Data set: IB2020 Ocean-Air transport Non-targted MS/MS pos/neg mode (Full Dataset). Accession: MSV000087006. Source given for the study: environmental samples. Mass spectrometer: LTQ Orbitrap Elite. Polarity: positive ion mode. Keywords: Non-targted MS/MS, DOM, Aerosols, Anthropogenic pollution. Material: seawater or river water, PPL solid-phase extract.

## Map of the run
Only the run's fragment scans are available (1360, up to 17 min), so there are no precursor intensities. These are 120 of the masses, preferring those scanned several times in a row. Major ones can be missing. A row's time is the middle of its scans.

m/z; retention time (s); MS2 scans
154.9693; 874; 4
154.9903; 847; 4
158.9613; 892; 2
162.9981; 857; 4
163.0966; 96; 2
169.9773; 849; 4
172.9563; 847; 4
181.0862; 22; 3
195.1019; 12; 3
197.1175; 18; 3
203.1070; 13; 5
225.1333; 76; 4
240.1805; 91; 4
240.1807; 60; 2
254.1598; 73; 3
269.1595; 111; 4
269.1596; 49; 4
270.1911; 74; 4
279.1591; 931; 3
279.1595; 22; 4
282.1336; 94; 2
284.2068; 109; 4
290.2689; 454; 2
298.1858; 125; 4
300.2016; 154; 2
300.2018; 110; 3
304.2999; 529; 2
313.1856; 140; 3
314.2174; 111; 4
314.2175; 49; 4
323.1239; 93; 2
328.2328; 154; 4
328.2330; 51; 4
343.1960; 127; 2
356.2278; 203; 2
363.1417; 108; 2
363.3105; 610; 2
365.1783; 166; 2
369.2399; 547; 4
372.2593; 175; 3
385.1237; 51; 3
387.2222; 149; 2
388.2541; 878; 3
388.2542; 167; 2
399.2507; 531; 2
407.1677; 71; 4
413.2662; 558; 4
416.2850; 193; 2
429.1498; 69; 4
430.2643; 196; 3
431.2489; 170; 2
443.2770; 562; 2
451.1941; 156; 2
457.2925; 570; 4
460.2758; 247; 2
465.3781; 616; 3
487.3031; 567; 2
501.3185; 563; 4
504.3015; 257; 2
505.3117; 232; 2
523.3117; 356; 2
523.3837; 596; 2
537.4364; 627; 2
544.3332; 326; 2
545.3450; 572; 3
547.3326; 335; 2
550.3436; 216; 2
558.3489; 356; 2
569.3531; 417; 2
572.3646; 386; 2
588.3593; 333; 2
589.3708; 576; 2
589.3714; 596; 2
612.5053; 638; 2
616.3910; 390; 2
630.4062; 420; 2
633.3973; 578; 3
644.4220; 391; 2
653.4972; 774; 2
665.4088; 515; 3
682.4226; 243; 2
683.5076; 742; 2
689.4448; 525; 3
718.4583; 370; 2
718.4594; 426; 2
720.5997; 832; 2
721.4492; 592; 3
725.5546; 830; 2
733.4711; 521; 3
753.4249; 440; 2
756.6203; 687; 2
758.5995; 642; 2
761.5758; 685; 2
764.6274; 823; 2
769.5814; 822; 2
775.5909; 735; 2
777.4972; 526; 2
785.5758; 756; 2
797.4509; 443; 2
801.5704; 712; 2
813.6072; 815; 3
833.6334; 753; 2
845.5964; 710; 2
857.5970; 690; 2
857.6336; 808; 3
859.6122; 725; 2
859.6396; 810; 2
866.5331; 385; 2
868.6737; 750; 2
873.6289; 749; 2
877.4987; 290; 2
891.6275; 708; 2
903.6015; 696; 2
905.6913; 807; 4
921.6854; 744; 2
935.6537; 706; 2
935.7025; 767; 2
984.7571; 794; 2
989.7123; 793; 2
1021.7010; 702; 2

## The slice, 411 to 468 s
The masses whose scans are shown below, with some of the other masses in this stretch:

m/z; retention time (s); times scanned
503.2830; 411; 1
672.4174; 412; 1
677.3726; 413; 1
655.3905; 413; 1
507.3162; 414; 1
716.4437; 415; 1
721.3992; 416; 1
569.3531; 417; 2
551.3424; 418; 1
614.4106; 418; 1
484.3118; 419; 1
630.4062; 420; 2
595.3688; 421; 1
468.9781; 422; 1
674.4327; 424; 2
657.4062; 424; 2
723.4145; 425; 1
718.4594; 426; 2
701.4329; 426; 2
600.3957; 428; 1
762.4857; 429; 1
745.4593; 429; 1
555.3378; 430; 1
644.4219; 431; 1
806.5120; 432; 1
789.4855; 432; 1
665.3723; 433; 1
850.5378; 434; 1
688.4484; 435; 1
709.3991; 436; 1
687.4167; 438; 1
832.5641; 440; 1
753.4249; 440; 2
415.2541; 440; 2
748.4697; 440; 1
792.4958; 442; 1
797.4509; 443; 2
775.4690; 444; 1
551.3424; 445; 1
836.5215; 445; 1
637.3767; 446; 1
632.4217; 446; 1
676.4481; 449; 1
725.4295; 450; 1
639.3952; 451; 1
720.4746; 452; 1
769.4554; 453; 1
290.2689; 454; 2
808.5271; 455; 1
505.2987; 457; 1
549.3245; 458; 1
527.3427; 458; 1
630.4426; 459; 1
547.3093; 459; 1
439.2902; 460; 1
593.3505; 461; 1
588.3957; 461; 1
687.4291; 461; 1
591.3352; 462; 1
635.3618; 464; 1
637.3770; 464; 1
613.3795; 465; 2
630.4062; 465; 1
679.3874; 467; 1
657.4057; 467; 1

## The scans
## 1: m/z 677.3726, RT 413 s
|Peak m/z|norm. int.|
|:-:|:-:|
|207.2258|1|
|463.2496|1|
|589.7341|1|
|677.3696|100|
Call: Tentative composition C31H58NaO14+. This ion alone may not settle the call.

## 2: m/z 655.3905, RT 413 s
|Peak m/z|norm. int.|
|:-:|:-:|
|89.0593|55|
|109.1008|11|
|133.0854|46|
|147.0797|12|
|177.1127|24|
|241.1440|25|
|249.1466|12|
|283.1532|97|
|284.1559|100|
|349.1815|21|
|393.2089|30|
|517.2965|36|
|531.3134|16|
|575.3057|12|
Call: Tentative composition C31H59O14+. This ion alone may not settle the call.
Assigned peaks:
89.0593 C4H9O2+
109.1008 C8H13+
147.0797 C10H11O+
249.1466 C15H21O3+
283.1532 C15H23O5+
284.1559 C22H20+•
575.3057 C28H47O12+

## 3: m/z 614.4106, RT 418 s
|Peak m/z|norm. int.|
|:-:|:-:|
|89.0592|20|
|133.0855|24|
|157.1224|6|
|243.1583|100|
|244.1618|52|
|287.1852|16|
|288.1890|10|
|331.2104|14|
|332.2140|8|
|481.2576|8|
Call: C29H60NO12+; most likely C29H56O12 as [M+NH4]+. No structure assigned.
Assigned peaks:
89.0592 C4H9O2+
157.1224 C9H17O2+
243.1583 C13H23O4+
331.2104 C17H31O6+

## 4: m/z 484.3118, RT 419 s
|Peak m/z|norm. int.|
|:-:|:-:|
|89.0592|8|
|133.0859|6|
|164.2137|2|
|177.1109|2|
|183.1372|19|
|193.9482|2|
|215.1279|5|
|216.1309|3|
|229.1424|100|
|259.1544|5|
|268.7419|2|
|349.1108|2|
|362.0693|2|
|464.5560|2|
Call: C22H46NO10+; most likely C22H42O10 as [M+NH4]+. No structure assigned.
Assigned peaks:
89.0592 C4H9O2+
183.1372 C11H19O2+
215.1279 C11H19O4+
229.1424 C12H21O4+
Ranked candidates for C22H42O10 [M+NH4]+:
bis[2-[2-(2-hydroxyethoxy)ethoxy]ethyl] decanedioate, O=C(CCCCCCCCC(=O)OCCOCCOCCO)OCCOCCOCCO: 0.20
O=C(O)CCCCCCCCC(=O)OCCOCCOCCOCCOCCOCCO (in silico): 0.14
other: 0.66

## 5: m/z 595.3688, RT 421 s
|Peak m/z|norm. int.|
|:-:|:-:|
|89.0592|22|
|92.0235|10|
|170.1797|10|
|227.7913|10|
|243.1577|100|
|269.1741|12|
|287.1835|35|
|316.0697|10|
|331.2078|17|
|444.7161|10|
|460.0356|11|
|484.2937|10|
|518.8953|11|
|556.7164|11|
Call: Low-mass fragments fit 92.0235 C4H2N3+, 89.0592 C4H9O2+. Often a marker: 89.0592 (polyethylene glycol unit); isomers are possible.

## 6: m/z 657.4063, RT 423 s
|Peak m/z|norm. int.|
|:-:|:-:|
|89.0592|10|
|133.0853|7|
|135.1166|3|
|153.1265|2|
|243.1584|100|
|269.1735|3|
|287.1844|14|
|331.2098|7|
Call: Ion formula C31H61O14+; adduct and structure open. This ion alone may not settle the call.
Assigned peaks:
89.0592 C4H9O2+
243.1584 C13H23O4+
287.1844 C15H27O5+
331.2098 C17H31O6+

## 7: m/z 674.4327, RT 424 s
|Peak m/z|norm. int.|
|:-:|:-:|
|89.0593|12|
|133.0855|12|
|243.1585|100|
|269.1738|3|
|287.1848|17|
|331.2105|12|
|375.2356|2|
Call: C31H64NO14+; most likely C31H60O14 as [M+NH4]+. No structure assigned.
Assigned peaks:
89.0593 C4H9O2+
243.1585 C13H23O4+
287.1848 C15H27O5+
331.2105 C17H31O6+
Ranked candidates for C31H60O14 [M+NH4]+:
O=C(O)CCCCCCCCCC(=O)OCCOCCOCCOCCOCCOCCOCCOCCOCCOCCO (in silico): 0.09
O=C(CCCCCCCCCC(=O)OCCOCCOCCOCCOCCOCCO)OCCOCCOCCOCCO (in silico): 0.03
other: 0.88

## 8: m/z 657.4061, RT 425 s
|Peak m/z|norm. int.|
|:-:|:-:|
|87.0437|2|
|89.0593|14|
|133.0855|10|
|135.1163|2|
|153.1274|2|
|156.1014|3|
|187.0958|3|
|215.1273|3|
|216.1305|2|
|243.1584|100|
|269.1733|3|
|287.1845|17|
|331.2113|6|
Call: Elutes with scan 7, and together they fit one molecule, C31H60O14, as [M+NH4]+ there and [M+H]+ here. The ion is then C31H61O14+.
Assigned peaks:
89.0593 C4H9O2+
243.1584 C13H23O4+
287.1845 C15H27O5+
331.2113 C17H31O6+

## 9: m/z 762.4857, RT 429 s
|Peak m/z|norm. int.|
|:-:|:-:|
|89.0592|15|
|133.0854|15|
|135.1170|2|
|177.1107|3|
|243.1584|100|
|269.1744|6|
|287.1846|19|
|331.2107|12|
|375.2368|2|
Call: C35H72NO16+; most likely C35H68O16 as [M+NH4]+. No structure assigned.
Assigned peaks:
89.0592 C4H9O2+
243.1584 C13H23O4+
269.1744 C15H25O4+
287.1846 C15H27O5+
331.2107 C17H31O6+
Ranked candidates for C35H68O16 [M+NH4]+:
O=C(O)CCCCCCCCCC(=O)OCCOCCOCCOCCOCCOCCOCCOCCOCCOCCOCCOCCO (in silico): 0.19
other: 0.81

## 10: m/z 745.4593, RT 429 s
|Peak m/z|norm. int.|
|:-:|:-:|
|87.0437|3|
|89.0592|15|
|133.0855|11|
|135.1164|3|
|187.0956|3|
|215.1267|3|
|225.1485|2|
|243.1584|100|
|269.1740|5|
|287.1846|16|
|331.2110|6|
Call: Elutes with scan 9, and together they fit one molecule, C35H68O16, as [M+NH4]+ there and [M+H]+ here. So this ion is probably C35H69O16+.
Assigned peaks:
89.0592 C4H9O2+
243.1584 C13H23O4+
269.1740 C15H25O4+
287.1846 C15H27O5+
331.2110 C17H31O6+

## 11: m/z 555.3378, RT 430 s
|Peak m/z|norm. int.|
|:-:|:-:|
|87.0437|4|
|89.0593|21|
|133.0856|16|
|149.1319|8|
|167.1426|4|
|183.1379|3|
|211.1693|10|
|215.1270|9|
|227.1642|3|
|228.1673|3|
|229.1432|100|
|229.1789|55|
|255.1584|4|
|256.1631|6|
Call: Tentatively O=C(CCCCCCCCC(=O)OCCOCCOCCOCCO)OCCOCCOCCOCCO or a related isomer (C26H50O12, [M+H]+).
Assigned peaks:
87.0437 C4H7O2+
89.0593 C4H9O2+
149.1319 C11H17+
167.1426 C11H19O+
211.1693 C13H23O2+
215.1270 C11H19O4+
229.1432 C12H21O4+
229.1789 C13H25O3+
Ranked candidates for C26H50O12 [M+H]+:
O=C(CCCCCCCCC(=O)OCCOCCOCCOCCO)OCCOCCOCCOCCO: 0.17
O=C(O)CCCCCCCCC(=O)OCCOCCOCCOCCOCCOCCOCCOCCO (in silico): 0.13
other: 0.70

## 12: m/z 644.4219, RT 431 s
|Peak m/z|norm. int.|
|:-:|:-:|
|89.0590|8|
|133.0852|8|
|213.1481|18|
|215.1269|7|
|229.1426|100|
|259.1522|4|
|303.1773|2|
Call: C30H62NO13+; most likely C30H58O13 as [M+NH4]+. No structure assigned.
Assigned peaks:
89.0590 C4H9O2+
213.1481 C12H21O3+
215.1269 C11H19O4+
229.1426 C12H21O4+

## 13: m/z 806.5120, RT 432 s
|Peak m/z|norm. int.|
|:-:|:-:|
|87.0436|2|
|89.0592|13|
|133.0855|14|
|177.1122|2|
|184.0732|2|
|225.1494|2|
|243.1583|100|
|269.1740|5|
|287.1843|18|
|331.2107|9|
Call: Low-mass fragments fit 89.0592 C4H9O2+.

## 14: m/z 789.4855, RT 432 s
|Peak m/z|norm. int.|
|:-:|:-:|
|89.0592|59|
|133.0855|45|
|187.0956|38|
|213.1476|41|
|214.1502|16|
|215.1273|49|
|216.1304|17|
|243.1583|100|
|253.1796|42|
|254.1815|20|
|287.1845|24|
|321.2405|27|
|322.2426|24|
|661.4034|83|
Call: Low-mass fragments fit 89.0592 C4H9O2+. Often a marker: 89.0592 (polyethylene glycol unit); isomers are possible.

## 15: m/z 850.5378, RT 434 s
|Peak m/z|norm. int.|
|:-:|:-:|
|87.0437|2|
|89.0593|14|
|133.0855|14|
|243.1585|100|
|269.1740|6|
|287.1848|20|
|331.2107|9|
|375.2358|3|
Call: Low-mass fragments fit 89.0593 C4H9O2+.

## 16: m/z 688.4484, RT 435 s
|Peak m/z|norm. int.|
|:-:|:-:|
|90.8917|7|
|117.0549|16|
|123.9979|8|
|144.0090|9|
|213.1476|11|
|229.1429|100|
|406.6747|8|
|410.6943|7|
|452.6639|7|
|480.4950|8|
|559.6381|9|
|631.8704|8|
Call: C32H66NO14+; most likely C32H62O14 as [M+NH4]+. No structure assigned. A better scan would help confirm this.
Assigned peaks:
117.0549 C5H9O3+
213.1476 C12H21O3+
229.1429 C12H21O4+

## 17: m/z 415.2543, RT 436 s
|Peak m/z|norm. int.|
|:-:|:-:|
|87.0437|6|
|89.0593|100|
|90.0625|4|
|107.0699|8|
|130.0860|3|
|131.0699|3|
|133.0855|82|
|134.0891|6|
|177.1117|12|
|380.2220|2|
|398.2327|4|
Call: [M+H]+ of C18H38O10. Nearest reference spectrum Nonaethylene glycol, OCCOCCOCCOCCOCCOCCOCCOCCOCCO; the fit is partial, so an isomer is as likely.
Assigned peaks:
87.0437 C4H7O2+
89.0593 C4H9O2+
107.0699 C4H11O3+
131.0699 C6H11O3+

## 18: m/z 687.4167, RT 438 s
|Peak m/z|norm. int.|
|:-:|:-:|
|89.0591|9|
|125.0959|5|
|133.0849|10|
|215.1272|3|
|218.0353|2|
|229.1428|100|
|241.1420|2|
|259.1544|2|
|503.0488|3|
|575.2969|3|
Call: Tentative composition C32H63O15+.
Assigned peaks:
89.0591 C4H9O2+
125.0959 C8H13O+
229.1428 C12H21O4+

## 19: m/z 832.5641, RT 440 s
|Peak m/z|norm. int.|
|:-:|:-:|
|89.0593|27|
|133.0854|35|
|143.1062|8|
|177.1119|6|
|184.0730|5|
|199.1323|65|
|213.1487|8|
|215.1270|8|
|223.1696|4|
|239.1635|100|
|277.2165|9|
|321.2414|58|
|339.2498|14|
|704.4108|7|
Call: Low-mass fragments fit 143.1062 C8H15O2+, 89.0593 C4H9O2+. Often a marker: 89.0593 (polyethylene glycol unit); isomers are possible.

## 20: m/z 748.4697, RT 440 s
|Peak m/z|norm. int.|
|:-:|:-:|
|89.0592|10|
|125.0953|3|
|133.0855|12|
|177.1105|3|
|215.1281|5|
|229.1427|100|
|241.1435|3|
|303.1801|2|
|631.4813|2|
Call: C34H70NO16+; most likely C34H66O16 as [M+NH4]+. No structure assigned.
Assigned peaks:
89.0592 C4H9O2+
229.1427 C12H21O4+
Ranked candidates for C34H66O16 [M+NH4]+:
COC(=O)CCCCCCCC(=O)OCCOCCOCCOCCOCCOCCOCCOCCOCCOCCOCCOCCO (in silico): 0.09
O=C(O)CCCCCCCCC(=O)OCCOCCOCCOCCOCCOCCOCCOCCOCCOCCOCCOCCO (in silico): 0.03
other: 0.88

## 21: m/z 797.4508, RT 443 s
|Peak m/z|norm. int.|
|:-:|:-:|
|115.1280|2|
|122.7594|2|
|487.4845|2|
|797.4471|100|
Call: Tentative composition C36H70NaO17+. This ion alone may not settle the call.

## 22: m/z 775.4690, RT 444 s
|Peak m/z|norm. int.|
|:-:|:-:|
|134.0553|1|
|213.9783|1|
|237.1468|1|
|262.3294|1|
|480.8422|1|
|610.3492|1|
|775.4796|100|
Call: Tentative composition C36H71O17+. This ion alone may not settle the call.

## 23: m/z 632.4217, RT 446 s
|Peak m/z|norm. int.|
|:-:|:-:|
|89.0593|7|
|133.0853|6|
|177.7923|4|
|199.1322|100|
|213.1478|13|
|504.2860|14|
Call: C29H62NO13+; most likely C29H58O13 as [M+NH4]+. No structure assigned.
Assigned peaks:
89.0593 C4H9O2+
199.1322 C11H19O3+
213.1478 C12H21O3+

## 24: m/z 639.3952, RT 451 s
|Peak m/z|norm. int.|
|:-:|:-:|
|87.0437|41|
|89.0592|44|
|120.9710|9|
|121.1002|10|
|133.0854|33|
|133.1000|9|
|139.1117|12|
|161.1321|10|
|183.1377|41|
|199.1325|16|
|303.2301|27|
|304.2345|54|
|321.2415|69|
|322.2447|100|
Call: Tentative composition C31H59O13+.
Assigned peaks:
87.0437 C4H7O2+
89.0592 C4H9O2+
121.1002 C9H13+
139.1117 C9H15O+
161.1321 C12H17+
183.1377 C11H19O2+
199.1325 C11H19O3+
303.2301 C20H31O2+
321.2415 C20H33O3+

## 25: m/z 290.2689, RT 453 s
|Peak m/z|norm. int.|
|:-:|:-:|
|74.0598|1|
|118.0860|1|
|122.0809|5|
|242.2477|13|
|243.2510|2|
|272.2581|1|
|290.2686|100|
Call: C16H36NO3+; most likely C16H35NO3 as [M+H]+. No structure assigned.
Assigned peaks:
74.0598 C3H8NO+
118.0860 C5H12NO2+
122.0809 C4H12NO3+
242.2477 C15H32NO+ loss of CH4O2
272.2581 C16H34NO2+ loss of H2O
290.2686 precursor
Ranked candidates for C16H35NO3 [M+H]+:
N,N-bis(2-hydroxyethyl)dodecan-1-amine oxide, CCCCCCCCCCCC[N+]([O-])(CCO)CCO: 0.46
other: 0.54

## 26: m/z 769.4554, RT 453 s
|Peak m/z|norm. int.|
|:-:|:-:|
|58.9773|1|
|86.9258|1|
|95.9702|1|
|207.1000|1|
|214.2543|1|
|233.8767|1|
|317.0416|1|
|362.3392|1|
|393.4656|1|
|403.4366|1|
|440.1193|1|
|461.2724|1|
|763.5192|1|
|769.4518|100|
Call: Tentative composition C35H70NaO16+. This ion alone may not settle the call.

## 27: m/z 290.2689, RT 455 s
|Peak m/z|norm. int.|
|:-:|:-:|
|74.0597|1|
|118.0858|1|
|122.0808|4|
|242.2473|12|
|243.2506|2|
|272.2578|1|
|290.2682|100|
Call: C16H36NO3+; most likely C16H35NO3 as [M+H]+. No structure assigned. Class: Organonitrogen compounds.
Assigned peaks:
74.0597 C3H8NO+
118.0858 C5H12NO2+
122.0808 C4H12NO3+
242.2473 C15H32NO+ loss of CH4O2
272.2578 C16H34NO2+ loss of H2O
290.2682 precursor
Ranked candidates for C16H35NO3 [M+H]+:
N,N-bis(2-hydroxyethyl)dodecan-1-amine oxide, CCCCCCCCCCCC[N+]([O-])(CCO)CCO: 0.46
other: 0.54

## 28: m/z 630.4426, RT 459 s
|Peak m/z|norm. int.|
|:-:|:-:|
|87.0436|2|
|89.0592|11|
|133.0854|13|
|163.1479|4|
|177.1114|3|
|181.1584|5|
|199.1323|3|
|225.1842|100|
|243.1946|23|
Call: Tentatively CCCCCCCCCC(=O)OCCOCCOCCOCCOCCOCCOCCOCCOCCOCCO or a related isomer (C30H60O12, [M+NH4]+).
Assigned peaks:
89.0592 C4H9O2+
163.1479 C12H19+
181.1584 C12H21O+
225.1842 C14H25O2+
243.1946 C14H27O3+

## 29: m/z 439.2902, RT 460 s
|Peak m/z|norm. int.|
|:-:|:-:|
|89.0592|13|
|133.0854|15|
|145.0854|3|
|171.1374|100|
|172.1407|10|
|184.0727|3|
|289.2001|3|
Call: C21H43O9+; most likely C21H42O9 as [M+H]+. No structure assigned. Class: Glycerolipids.
Assigned peaks:
89.0592 C4H9O2+
171.1374 C10H19O2+

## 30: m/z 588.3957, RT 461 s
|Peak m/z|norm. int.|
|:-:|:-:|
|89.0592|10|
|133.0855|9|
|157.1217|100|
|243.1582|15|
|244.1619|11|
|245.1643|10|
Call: Tentatively CCCCCCC(=O)OCCOCCOCCOCCOCCOCCOCCOCCOCCOCCO (C27H54O12, [M+NH4]+).
Assigned peaks:
89.0592 C4H9O2+
157.1217 C9H17O2+
243.1582 C13H23O4+
Ranked candidates for C27H54O12 [M+NH4]+:
CCCCCCC(=O)OCCOCCOCCOCCOCCOCCOCCOCCOCCOCCO: 0.50
other: 0.50

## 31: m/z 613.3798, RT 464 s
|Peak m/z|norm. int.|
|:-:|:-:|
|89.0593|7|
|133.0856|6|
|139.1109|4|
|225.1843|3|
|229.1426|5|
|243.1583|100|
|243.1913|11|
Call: Ion formula C29H57O13+; adduct and structure open. This ion alone may not settle the call.
Assigned peaks:
89.0593 C4H9O2+
229.1426 C12H21O4+
243.1583 C13H23O4+

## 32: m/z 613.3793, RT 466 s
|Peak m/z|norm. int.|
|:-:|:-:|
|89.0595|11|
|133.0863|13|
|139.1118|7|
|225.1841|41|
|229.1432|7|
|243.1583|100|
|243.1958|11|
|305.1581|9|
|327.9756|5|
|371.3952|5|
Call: Ion formula C29H57O13+; adduct and structure open. This ion alone may not settle the call.
Assigned peaks:
89.0595 C4H9O2+
139.1118 C9H15O+
225.1841 C14H25O2+
229.1432 C12H21O4+
243.1583 C13H23O4+
305.1581 C14H25O7+

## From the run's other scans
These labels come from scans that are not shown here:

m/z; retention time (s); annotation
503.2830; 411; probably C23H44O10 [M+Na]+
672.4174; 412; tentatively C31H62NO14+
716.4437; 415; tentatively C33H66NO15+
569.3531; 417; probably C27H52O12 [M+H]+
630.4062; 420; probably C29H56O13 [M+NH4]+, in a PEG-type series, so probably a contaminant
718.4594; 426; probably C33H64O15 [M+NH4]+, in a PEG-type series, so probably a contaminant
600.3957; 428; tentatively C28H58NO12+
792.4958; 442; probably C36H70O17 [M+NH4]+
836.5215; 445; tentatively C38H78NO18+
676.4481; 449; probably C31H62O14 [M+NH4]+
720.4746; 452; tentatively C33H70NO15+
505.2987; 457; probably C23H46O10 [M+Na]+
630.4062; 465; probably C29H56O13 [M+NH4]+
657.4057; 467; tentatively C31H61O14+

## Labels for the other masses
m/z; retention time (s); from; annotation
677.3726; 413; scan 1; tentatively C31H58NaO14+
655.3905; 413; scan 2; tentatively C31H59O14+
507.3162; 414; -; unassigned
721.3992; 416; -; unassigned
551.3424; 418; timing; probably [M+H-H2O]+ of the molecule that gives 569.3531 (C27H52O12)
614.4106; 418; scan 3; probably C29H56O12 [M+NH4]+
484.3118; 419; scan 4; probably C22H42O10 [M+NH4]+
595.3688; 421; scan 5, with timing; probably [M+H-H2O]+ of the molecule that gives 630.4062 (C29H56O13), in a PEG-type series, so probably a contaminant
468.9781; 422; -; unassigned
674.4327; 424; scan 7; probably C31H60O14 [M+NH4]+, in a PEG-type series, so probably a contaminant
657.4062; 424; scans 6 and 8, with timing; probably [M+H]+ of the molecule that gives 674.4327 (C31H60O14), in a PEG-type series, so probably a contaminant
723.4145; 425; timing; probably [M+Na]+ of the molecule that gives 718.4594 (C33H64O15), in a PEG-type series, so probably a contaminant
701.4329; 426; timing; probably [M+H]+ of the molecule that gives 718.4594 (C33H64O15), in a PEG-type series, so probably a contaminant
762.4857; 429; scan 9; probably C35H68O16 [M+NH4]+, in a PEG-type series, so probably a contaminant
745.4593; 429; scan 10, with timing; probably [M+H]+ of the molecule that gives 762.4857 (C35H68O16), in a PEG-type series, so probably a contaminant
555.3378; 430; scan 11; tentatively O=C(CCCCCCCCC(=O)OCCOCCOCCOCCO)OCCOCCOCCOCCO or an isomer, C26H50O12 [M+H]+, usually a lab contaminant
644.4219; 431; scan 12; probably C30H58O13 [M+NH4]+
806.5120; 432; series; probably a PEG-type polymer or detergent, in a series with steps of C2H4O
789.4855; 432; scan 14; unassigned
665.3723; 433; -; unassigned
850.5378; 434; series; probably a PEG-type polymer or detergent, in a series with steps of C2H4O
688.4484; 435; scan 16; probably C32H62O14 [M+NH4]+
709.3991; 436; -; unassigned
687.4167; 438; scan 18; tentatively C32H63O15+
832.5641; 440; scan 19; unassigned
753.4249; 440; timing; probably [M+Na]+ of the molecule that gives 748.4697 (C34H66O16)
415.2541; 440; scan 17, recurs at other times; tentatively Nonaethylene glycol or an isomer, C18H38O10 [M+H]+, usually a lab contaminant (perhaps background, or a peak's tail)
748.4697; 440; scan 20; probably C34H66O16 [M+NH4]+
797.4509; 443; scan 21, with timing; probably [M+Na]+ of the molecule that gives 792.4958 (C36H70O17)
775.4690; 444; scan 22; tentatively C36H71O17+
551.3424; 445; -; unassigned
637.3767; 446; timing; probably [M+Na]+ of the molecule that gives 632.4217 (C29H58O13)
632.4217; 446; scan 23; probably C29H58O13 [M+NH4]+
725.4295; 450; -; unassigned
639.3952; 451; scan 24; tentatively C31H59O13+
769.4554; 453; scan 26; tentatively C35H70NaO16+
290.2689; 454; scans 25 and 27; probably C16H35NO3 [M+H]+
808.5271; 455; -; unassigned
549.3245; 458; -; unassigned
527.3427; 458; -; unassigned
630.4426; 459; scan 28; tentatively CCCCCCCCCC(=O)OCCOCCOCCOCCOCCOCCOCCOCCOCCOCCO or an isomer, C30H60O12 [M+NH4]+, usually a lab contaminant
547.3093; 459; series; probably a PEG-type polymer or detergent, in a series with steps of C2H4O
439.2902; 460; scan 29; probably C21H42O9 [M+H]+
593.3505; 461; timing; probably [M+Na]+ of the molecule that gives 588.3957 (tentatively CCCCCCC(=O)OCCOCCOCCOCCOCCOCCOCCOCCOCCOCCO), usually a lab contaminant
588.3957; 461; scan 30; tentatively CCCCCCC(=O)OCCOCCOCCOCCOCCOCCOCCOCCOCCOCCO, C27H54O12 [M+NH4]+, usually a lab contaminant
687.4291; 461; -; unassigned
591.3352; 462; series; probably a PEG-type polymer or detergent, in a series with steps of C2H4O
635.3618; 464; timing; probably [M+Na]+ of the molecule that gives 630.4062 (C29H56O13)
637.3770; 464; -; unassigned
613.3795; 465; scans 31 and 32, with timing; probably [M+H]+ of the molecule that gives 630.4062 (C29H56O13)
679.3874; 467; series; probably a PEG-type polymer or detergent, in a series with steps of C2H4O

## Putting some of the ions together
- At 417 s, 2 masses probably come from one molecule, C27H52O12: 569.3531 [M+H]+ and 551.3424 [M+H-H2O]+.
- At 420 s, 2 masses probably come from one molecule, C29H56O13, in a PEG-type series, so probably a contaminant: 630.4062 [M+NH4]+ and 595.3688 [M+H-H2O]+.
- At 424 s, 2 masses probably come from one molecule, C31H60O14, in a PEG-type series, so probably a contaminant: 674.4327 [M+NH4]+ and 657.4062 [M+H]+.
- At 426 s, 3 masses probably come from one molecule, C33H64O15, in a PEG-type series, so probably a contaminant: 718.4594 [M+NH4]+, 701.4329 [M+H]+ and 723.4145 [M+Na]+.
- At 429 s, 2 masses probably come from one molecule, C35H68O16, in a PEG-type series, so probably a contaminant: 762.4857 [M+NH4]+ and 745.4593 [M+H]+.
- At 440 s, 2 masses probably come from one molecule, C34H66O16: 748.4697 [M+NH4]+ and 753.4249 [M+Na]+.
- At 442 s, 2 masses probably come from one molecule, C36H70O17: 792.4958 [M+NH4]+ and 797.4509 [M+Na]+.
- At 446 s, 2 masses probably come from one molecule, C29H58O13: 632.4217 [M+NH4]+ and 637.3767 [M+Na]+.
- At 461 s, 2 masses probably come from one molecule, tentatively CCCCCCC(=O)OCCOCCOCCOCCOCCOCCOCCOCCOCCOCCO (C27H54O12), usually a lab contaminant: 588.3957 [M+NH4]+ and 593.3505 [M+Na]+.
- At 465 s, 3 masses probably come from one molecule, C29H56O13: 630.4062 [M+NH4]+, 613.3795 [M+H]+ and 635.3618 [M+Na]+.